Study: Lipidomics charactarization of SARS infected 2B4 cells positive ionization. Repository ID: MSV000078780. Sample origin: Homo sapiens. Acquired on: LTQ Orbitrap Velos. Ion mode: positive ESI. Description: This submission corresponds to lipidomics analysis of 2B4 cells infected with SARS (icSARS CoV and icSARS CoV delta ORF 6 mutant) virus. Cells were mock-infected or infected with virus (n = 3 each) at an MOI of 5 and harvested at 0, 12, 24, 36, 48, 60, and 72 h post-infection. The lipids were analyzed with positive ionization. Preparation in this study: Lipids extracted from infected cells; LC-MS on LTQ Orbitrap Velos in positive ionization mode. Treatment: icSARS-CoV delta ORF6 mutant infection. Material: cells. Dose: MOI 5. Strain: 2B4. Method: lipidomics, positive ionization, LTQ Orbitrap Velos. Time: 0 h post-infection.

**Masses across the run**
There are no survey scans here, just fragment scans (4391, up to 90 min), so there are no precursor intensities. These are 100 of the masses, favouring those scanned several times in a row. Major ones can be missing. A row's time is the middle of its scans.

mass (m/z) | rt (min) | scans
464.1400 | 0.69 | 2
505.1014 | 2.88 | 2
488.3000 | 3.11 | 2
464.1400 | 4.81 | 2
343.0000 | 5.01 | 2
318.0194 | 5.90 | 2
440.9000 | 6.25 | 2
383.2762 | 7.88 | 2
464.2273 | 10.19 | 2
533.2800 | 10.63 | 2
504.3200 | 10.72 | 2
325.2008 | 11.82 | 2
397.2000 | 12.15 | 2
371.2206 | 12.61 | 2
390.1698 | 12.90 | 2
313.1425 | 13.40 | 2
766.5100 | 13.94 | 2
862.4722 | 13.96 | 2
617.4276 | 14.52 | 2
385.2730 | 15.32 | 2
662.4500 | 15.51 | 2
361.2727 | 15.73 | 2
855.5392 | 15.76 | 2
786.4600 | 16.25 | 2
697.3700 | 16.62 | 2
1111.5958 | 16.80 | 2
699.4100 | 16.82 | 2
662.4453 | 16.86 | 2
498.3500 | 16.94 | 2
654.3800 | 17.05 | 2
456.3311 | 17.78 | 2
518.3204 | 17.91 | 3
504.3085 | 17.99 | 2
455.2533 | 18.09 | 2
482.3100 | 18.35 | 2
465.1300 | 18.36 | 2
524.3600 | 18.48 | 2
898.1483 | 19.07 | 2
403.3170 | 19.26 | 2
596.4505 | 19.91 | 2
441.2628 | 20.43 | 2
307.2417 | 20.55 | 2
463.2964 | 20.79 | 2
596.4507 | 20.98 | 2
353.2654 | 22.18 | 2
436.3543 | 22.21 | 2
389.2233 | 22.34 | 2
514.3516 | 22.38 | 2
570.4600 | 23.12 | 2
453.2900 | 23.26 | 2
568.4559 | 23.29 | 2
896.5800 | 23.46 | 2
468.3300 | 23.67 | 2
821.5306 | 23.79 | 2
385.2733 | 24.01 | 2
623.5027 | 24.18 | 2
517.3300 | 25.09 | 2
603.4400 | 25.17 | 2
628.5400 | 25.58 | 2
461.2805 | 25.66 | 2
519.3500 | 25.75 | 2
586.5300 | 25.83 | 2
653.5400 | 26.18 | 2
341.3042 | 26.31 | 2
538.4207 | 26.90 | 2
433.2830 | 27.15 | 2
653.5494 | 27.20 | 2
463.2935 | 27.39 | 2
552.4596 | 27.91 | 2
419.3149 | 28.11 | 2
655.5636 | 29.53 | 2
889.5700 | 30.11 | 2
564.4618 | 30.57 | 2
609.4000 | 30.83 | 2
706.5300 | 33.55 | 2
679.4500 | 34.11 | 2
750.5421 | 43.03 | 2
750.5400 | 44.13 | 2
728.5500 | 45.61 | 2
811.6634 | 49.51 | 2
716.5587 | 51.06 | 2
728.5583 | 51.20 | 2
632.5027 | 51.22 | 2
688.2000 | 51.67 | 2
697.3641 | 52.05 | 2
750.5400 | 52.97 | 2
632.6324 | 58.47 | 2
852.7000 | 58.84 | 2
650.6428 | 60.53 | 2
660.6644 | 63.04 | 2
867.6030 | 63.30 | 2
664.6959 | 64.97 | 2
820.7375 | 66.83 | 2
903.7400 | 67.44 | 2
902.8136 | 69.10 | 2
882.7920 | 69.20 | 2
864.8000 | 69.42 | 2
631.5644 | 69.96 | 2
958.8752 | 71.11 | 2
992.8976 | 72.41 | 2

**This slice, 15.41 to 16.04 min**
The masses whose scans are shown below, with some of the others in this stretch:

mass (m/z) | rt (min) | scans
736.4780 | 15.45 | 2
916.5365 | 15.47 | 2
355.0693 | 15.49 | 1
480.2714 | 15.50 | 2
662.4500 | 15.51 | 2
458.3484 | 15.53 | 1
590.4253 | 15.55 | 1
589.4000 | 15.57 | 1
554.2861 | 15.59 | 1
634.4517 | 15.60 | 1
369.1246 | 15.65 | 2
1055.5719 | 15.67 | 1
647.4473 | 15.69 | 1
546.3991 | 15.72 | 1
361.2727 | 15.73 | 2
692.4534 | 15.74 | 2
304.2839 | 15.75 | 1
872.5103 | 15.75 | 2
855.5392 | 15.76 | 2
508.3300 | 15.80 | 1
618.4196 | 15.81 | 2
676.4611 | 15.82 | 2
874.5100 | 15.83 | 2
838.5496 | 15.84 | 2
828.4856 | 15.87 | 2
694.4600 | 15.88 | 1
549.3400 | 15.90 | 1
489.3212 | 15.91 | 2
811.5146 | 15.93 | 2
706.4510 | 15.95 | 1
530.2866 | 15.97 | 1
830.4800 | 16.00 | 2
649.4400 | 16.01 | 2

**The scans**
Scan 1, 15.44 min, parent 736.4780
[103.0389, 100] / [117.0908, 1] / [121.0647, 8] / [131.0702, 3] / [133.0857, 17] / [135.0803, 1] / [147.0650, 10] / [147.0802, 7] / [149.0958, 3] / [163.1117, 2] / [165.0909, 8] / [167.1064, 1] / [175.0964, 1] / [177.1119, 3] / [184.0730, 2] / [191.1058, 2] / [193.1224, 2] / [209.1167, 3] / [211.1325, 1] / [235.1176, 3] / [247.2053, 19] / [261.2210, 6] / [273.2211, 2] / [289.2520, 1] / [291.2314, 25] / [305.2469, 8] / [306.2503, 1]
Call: Low-mass fragments fit 121.0647 C8H9O+, 103.0389 C4H7O3+. Candidate ion formulas, none certain: C44H66NO8+, score 0.31.

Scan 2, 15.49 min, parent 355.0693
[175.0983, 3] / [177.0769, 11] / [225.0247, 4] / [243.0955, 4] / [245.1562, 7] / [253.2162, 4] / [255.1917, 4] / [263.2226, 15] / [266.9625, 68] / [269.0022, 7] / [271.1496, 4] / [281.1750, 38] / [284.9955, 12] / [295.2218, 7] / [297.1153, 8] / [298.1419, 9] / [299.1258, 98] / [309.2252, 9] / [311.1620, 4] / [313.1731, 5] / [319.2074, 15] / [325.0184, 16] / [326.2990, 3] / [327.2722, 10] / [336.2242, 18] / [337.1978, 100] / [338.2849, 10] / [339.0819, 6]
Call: Reads as siloxane background ion. A better scan would help confirm this.

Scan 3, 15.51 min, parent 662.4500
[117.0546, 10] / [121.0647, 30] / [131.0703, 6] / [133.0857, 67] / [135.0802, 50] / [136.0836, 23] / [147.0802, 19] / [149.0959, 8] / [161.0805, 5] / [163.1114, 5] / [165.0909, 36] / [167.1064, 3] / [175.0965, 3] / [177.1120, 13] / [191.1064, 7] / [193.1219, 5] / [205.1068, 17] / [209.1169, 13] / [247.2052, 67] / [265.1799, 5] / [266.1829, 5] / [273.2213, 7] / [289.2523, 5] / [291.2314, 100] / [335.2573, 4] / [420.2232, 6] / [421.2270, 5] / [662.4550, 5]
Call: Low-mass fragments fit 149.0959 C10H13O+, 133.0857 C6H13O3+, 131.0703 C6H11O3+, 121.0647 C8H9O+, 117.0546 C5H9O3+. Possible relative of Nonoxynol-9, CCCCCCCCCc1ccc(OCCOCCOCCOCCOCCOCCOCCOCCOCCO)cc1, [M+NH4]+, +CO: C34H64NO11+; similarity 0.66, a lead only.

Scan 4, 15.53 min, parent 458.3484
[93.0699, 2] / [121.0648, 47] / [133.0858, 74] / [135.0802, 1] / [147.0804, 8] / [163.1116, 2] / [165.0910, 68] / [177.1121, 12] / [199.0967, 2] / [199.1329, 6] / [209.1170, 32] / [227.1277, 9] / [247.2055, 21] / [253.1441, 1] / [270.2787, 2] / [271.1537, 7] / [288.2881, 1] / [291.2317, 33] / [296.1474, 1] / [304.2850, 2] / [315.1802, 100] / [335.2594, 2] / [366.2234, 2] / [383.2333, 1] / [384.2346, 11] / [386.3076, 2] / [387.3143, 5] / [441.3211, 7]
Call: [M+NH4]+ of C25H44O6; a weak lead is CCCCCCC(C)(C)c1ccc(OCCOCCOCCOCCOCCO)cc1 or something close to it. Likely class: Benzene and substituted derivatives.
Annotated peaks:
121.0648 C8H9O+
147.0804 C10H11O+
165.0910 C10H13O2+
199.1329 C11H19O3+
209.1170 C12H17O3+
227.1277 C12H19O4+
247.2055 C17H27O+
271.1537 C14H23O5+
315.1802 C16H27O6+
441.3211 C25H45O6+ (NH3 lost)
Ranked candidates for C25H44O6 [M+NH4]+:
CCCCCCC(C)(C)c1ccc(OCCOCCOCCOCCOCCO)cc1 26%
CCCCCCCCCc1ccc(OCCOCCOCCOCCOCCO)cc1 11%
CCCCCC(C)(CC)c1ccc(OCCOCCOCCOCCOCCO)cc1 4%
CCC(C)CCC(CC)c1ccc(OCCOCCOCCOCCOCCO)cc1 4%
none of these 55%

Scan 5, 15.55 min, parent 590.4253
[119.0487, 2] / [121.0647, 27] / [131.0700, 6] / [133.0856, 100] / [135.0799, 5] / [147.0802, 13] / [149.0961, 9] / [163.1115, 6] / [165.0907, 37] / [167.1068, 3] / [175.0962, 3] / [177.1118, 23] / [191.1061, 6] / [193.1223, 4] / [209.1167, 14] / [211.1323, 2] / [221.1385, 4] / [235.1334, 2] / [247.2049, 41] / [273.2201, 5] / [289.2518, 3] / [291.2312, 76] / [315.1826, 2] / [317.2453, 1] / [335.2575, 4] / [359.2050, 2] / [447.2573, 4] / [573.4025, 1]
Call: [M+NH4]+ of C31H56O9; a weak lead is CCCCCCCCCc1ccc(OCCOCCOCCOCCOCCOCCOCCOCCO)cc1 or something close to it.
Annotated peaks:
121.0647 C8H9O+
131.0700 C6H11O3+
135.0799 C9H11O+
147.0802 C10H11O+
149.0961 C10H13O+
163.1115 C11H15O+
165.0907 C10H13O2+
191.1061 C12H15O2+
209.1167 C12H17O3+
247.2049 C17H27O+
273.2201 C19H29O+
291.2312 C19H31O2+
Ranked candidates for C31H56O9 [M+NH4]+:
CCCCCCCCCc1ccc(OCCOCCOCCOCCOCCOCCOCCOCCO)cc1 26%
CCCCCCC(C)(C)c1ccc(OCCOCCOCCOCCOCCOCCOCCOCCO)cc1 6%
CCC(C)CCC(CC)c1ccc(OCCOCCOCCOCCOCCOCCOCCOCCO)cc1 4%
CCCCC(CCCC)c1ccc(OCCOCCOCCOCCOCCOCCOCCOCCO)cc1 4%
CCCCCC(C)(CC)c1ccc(OCCOCCOCCOCCOCCOCCOCCOCCO)cc1 3%
none of these 57%

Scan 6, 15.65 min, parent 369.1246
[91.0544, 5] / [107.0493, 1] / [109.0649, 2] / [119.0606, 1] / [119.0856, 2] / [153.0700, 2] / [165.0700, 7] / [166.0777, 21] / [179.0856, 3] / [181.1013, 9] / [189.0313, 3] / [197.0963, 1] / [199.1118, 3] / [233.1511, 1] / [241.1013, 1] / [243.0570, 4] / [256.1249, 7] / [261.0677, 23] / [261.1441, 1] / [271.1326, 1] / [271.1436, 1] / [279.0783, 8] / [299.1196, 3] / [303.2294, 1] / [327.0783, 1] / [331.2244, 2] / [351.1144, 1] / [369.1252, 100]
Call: Likely formula C21H21O4P ([M+H]+, ion C21H22O4P+). Likely class: Organic phosphoric acids and derivatives.
Annotated peaks:
91.0544 C7H7+
107.0493 C7H7O+
109.0649 C7H9O+
119.0856 C9H11+
153.0700 C12H9+
165.0700 C13H9+
166.0777 C13H10+•
179.0856 C14H11+
181.1013 C14H13+
189.0313 C7H10O4P+
197.0963 C14H13O+
199.1118 C14H15O+
241.1013 C19H13+
256.1249 C20H16+•
261.0677 C14H14O3P+
279.0783 C14H16O4P+ (C7H6 lost)
327.0783 C18H16O4P+ (C3H6 lost)
351.1144 C21H20O3P+ (H2O lost)
369.1252 C21H22O4P+ precursor
Ranked candidates for C21H21O4P [M+H]+:
Tri-o-tolyl phosphate, Cc1ccccc1OP(=O)(Oc1ccccc1C)Oc1ccccc1C 21%
Tris(4-methylphenyl) phosphate, Cc1ccc(OP(=O)(Oc2ccc(C)cc2)Oc2ccc(C)cc2)cc1 15%
Tri-m-Tolyl Phosphate, Cc1cccc(OP(=O)(Oc2cccc(C)c2)Oc2cccc(C)c2)c1 11%
Cc1ccc(OP(=O)(Oc2cccc(C)c2)Oc2cccc(C)c2)cc1 3%
none of these 50%

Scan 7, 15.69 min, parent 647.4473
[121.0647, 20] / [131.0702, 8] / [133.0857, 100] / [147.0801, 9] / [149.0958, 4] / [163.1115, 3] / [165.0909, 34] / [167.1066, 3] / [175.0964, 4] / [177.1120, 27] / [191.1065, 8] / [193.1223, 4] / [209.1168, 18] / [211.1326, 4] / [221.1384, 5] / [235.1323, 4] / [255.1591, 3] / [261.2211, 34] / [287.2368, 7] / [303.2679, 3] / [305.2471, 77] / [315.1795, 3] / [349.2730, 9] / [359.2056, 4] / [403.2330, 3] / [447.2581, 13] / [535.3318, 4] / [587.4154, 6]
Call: Low-mass fragments fit 133.0857 C6H13O3+, 131.0702 C6H11O3+, 121.0647 C8H9O+. Candidate ion formulas, none certain: C38H63O8+, score 0.13; C33H63N2O10+, score 0.12.

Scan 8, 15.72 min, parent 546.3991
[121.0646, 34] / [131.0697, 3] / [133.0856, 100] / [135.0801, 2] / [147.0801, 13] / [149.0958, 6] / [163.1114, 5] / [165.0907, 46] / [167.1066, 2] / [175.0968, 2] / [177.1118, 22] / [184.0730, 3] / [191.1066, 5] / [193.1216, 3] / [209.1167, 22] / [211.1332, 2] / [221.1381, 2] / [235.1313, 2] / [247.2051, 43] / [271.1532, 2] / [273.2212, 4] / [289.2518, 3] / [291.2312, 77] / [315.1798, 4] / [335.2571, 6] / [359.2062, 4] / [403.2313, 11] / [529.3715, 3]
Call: [M+NH4]+ of C29H52O8; a weak lead is CCCCCCCCCc1ccc(OCCOCCOCCOCCOCCOCCOCCO)cc1 or something close to it.
Annotated peaks:
121.0646 C8H9O+
147.0801 C10H11O+
149.0958 C10H13O+
163.1114 C11H15O+
165.0907 C10H13O2+
191.1066 C12H15O2+
209.1167 C12H17O3+
247.2051 C17H27O+
291.2312 C19H31O2+
403.2313 C20H35O8+
Ranked candidates for C29H52O8 [M+NH4]+:
CCCCCCCCCc1ccc(OCCOCCOCCOCCOCCOCCOCCO)cc1 17%
CCCCCCC(C)(C)c1ccc(OCCOCCOCCOCCOCCOCCOCCO)cc1 17%
none of these 66%

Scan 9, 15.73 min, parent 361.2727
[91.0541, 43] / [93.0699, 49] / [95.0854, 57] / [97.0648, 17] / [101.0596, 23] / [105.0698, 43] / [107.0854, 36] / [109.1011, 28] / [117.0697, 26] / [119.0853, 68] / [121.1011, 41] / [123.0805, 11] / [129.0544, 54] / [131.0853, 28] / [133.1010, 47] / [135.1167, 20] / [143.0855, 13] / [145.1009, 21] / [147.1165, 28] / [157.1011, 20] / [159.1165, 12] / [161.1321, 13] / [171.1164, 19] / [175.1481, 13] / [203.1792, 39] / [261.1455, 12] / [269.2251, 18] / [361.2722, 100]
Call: Ion formula C23H37O3+; adduct and structure open.
Annotated peaks:
91.0541 C7H7+
93.0699 C7H9+
95.0854 C7H11+
97.0648 C6H9O+
101.0596 C5H9O2+
105.0698 C8H9+
107.0854 C8H11+
109.1011 C8H13+
117.0697 C9H9+
119.0853 C9H11+
121.1011 C9H13+
123.0805 C8H11O+
129.0544 C6H9O3+
131.0853 C10H11+
133.1010 C10H13+
135.1167 C10H15+
143.0855 C11H11+
145.1009 C11H13+
147.1165 C11H15+
157.1011 C12H13+
159.1165 C12H15+
161.1321 C12H17+
171.1164 C13H15+
175.1481 C13H19+
203.1792 C15H23+
269.2251 C20H29+ (C3H8O3 lost)
361.2722 C23H37O3+ precursor

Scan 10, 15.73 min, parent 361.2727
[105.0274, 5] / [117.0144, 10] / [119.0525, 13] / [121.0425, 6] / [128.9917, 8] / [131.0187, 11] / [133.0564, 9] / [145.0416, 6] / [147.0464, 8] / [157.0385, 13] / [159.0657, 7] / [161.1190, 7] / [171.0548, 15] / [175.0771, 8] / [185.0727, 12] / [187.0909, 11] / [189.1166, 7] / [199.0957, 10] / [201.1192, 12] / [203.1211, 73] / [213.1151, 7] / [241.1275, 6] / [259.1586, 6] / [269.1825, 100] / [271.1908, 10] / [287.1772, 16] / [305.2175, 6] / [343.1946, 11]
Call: Ion formula C23H37O3+; adduct and structure open. A better scan would help confirm this. Some main peaks are unassigned, so the spectrum may be mixed.

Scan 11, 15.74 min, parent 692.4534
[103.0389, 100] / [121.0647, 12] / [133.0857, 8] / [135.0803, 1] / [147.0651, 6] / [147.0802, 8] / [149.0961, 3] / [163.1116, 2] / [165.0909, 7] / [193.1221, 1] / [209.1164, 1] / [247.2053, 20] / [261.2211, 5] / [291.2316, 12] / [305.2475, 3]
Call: Low-mass fragments fit 121.0647 C8H9O+, 103.0389 C4H7O3+. Candidate ion formulas, none certain: C35H66NO12+, score 0.14; C42H62NO7+, score 0.08.

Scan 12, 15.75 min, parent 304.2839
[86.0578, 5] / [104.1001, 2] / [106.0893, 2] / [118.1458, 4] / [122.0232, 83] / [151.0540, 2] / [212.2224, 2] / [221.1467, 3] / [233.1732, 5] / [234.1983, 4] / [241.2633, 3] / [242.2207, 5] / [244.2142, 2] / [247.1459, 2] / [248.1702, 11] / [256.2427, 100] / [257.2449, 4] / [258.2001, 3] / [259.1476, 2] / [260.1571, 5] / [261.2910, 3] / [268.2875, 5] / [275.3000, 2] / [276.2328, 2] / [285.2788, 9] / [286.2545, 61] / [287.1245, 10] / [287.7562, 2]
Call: Best ion formula, uncertain: C17H38NO3+. A better scan would help confirm this. Some main peaks are unassigned, so the spectrum may be mixed.

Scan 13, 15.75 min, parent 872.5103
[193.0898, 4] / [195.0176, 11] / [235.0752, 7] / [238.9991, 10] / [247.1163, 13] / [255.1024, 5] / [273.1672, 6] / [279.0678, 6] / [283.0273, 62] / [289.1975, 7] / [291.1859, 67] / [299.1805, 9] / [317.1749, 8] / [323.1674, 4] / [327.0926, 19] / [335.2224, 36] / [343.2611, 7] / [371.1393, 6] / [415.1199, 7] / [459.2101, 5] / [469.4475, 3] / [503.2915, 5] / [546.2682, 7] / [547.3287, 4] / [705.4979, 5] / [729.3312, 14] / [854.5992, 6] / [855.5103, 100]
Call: Best ion formula, uncertain: C48H74NO13+. A better scan would help confirm this.
Annotated peaks:
235.0752 C16H11O2+
247.1163 C11H19O6+
255.1024 C16H15O3+
299.1805 C23H23+
317.1749 C19H25O4+
327.0926 C11H19O11+
335.2224 C20H31O4+
343.2611 C23H35O2+
459.2101 C36H27+
546.2682 C29H40NO9+
855.5103 C48H73NO12+•

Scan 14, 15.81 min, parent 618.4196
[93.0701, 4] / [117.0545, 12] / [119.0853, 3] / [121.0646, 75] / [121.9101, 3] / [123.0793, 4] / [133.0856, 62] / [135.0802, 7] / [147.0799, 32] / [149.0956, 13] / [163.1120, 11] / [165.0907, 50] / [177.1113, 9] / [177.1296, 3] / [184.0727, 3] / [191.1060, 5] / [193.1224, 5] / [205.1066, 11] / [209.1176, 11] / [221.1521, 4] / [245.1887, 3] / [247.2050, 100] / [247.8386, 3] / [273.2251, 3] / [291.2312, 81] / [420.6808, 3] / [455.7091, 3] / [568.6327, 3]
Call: Likely formula C32H56O10 ([M+NH4]+, ion C32H60NO10+). Likely class: Benzene and substituted derivatives.
Annotated peaks:
93.0701 C7H9+
117.0545 C5H9O3+
121.0646 C8H9O+
133.0856 C6H13O3+
135.0802 C9H11O+
147.0799 C10H11O+
149.0956 C10H13O+
163.1120 C11H15O+
165.0907 C10H13O2+
177.1113 C8H17O4+
191.1060 C12H15O2+
193.1224 C12H17O2+
205.1066 C9H17O5+
209.1176 C12H17O3+
247.2050 C17H27O+
291.2312 C19H31O2+
Ranked candidates for C32H56O10 [M+NH4]+:
CCCCCCCCCc1ccc(OCCOCCOCCOCCOCCOCCOCCOCCC(=O)O)cc1 48%
CCCCCCCCCc1ccc(OCCOCCOCCOCCOCCOCCOCCOCC(=O)OC)cc1 6%
none of these 46%

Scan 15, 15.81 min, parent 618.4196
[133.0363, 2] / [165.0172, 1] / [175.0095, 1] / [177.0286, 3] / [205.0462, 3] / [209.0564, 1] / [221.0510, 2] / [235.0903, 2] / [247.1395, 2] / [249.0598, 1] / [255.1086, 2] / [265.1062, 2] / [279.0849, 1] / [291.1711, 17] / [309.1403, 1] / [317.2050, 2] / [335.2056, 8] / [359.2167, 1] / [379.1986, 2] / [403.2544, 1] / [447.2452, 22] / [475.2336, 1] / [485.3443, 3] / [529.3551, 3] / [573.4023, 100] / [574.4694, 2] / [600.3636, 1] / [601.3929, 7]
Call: Best ion formula, uncertain: C32H60NO10+. A better scan would help confirm this.

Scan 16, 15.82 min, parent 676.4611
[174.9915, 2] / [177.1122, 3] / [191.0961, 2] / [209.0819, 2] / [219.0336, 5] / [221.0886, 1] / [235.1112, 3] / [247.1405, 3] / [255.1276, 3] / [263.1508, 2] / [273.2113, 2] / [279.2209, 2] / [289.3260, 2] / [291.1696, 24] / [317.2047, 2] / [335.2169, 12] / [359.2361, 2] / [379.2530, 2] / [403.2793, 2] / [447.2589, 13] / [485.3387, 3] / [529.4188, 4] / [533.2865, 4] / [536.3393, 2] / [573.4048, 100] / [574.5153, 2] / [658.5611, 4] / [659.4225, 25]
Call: Ion formula C35H66NO11+; adduct and structure open. A better scan would help confirm this.
Annotated peaks:
447.2589 C22H39O9+
573.4048 C34H55NO6+•

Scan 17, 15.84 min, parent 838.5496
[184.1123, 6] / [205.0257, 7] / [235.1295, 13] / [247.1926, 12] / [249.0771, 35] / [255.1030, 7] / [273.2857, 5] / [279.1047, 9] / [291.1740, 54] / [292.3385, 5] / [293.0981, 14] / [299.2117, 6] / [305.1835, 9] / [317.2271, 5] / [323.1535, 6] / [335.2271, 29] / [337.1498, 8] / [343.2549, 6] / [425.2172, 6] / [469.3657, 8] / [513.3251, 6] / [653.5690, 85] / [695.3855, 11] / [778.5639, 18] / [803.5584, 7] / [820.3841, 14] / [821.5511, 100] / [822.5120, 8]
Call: Best ion formula, uncertain: C42H80NO15+. A better scan would help confirm this.
Annotated peaks:
184.1123 C13H14N+
247.1926 C16H25NO+•
249.0771 C16H11NO2+•
291.1740 C21H23O+
317.2271 C24H29+
337.1498 C14H25O9+
425.2172 C22H33O8+
513.3251 C24H49O11+
653.5690 C40H77O6+
695.3855 C33H59O15+
821.5511 C42H79NO14+•

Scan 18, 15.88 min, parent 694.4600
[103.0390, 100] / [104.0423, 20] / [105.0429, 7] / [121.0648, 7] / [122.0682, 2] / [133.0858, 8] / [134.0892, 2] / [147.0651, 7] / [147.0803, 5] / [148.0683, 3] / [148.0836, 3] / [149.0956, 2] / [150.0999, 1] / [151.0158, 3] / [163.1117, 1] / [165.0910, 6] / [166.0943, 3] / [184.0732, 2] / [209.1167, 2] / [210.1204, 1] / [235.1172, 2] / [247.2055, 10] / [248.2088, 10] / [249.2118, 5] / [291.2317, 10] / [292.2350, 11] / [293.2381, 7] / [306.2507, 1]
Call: Low-mass fragments fit 133.0858 C6H13O3+, 121.0648 C8H9O+, 103.0390 C4H7O3+.

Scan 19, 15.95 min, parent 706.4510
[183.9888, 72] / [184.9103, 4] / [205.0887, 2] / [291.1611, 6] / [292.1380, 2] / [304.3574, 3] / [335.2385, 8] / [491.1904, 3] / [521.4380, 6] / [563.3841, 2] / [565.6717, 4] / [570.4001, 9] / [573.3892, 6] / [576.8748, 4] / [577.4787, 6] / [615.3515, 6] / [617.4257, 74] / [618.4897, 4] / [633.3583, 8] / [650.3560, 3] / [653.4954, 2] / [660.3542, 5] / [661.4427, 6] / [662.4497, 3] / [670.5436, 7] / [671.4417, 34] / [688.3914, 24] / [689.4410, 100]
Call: Best ion formula, uncertain: C39H64NO10+.

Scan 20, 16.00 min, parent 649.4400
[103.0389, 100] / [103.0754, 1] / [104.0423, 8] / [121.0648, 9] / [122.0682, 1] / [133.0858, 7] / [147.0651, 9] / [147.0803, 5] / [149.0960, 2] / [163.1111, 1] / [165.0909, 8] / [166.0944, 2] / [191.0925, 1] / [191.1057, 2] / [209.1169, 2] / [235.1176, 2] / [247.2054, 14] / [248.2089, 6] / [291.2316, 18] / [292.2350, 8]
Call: Low-mass fragments fit 133.0858 C6H13O3+, 121.0648 C8H9O+, 103.0389 C4H7O3+. Candidate ion formulas, none certain: C36H61N2O8+, score 0.15.

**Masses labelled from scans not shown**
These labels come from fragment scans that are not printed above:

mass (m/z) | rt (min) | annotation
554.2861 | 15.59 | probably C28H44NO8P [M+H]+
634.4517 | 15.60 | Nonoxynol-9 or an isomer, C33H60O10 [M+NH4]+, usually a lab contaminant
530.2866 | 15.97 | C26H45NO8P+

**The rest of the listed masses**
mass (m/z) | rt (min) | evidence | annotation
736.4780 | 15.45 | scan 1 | not assigned
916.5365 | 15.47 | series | likely a PEG-type polymer or detergent, in a series with steps of C2H4O
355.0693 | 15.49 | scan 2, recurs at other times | probably a siloxane background ion (perhaps background, or a peak's tail)
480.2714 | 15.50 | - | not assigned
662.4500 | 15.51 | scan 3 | not assigned
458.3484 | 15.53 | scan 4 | tentatively CCCCCCC(C)(C)c1ccc(OCCOCCOCCOCCOCCO)cc1 or an isomer, C25H44O6 [M+NH4]+, usually a lab contaminant
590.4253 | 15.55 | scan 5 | tentatively CCCCCCCCCc1ccc(OCCOCCOCCOCCOCCOCCOCCOCCO)cc1 or an isomer, C31H56O9 [M+NH4]+, usually a lab contaminant
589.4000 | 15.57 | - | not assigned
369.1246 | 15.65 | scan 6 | probably C21H21O4P [M+H]+
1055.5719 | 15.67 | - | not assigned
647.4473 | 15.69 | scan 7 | not assigned
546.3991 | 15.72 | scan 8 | tentatively CCCCCCCCCc1ccc(OCCOCCOCCOCCOCCOCCOCCO)cc1 or an isomer, C29H52O8 [M+NH4]+, usually a lab contaminant
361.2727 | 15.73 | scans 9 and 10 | C23H37O3+
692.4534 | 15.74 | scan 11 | not assigned
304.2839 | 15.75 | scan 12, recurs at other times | tentatively C17H38NO3+ (the spectrum may be mixed) (perhaps background, or a peak's tail)
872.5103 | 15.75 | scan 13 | tentatively C48H74NO13+, in a PEG-type series, so probably a contaminant
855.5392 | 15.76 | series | likely a PEG-type polymer or detergent, in a series with steps of C2H4O
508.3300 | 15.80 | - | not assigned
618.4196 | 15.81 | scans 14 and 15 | probably C32H56O10 [M+NH4]+
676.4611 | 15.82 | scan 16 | probably C35H66NO11+
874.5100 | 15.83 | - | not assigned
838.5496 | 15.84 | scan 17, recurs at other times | tentatively C42H80NO15+ (perhaps background, or a peak's tail)
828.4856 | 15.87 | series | likely a PEG-type polymer or detergent, in a series with steps of C2H4O
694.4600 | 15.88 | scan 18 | not assigned
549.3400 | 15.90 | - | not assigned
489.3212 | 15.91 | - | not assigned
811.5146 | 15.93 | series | likely a PEG-type polymer or detergent, in a series with steps of C2H4O
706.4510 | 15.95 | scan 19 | tentatively C39H64NO10+
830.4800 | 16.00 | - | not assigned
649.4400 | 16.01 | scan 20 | not assigned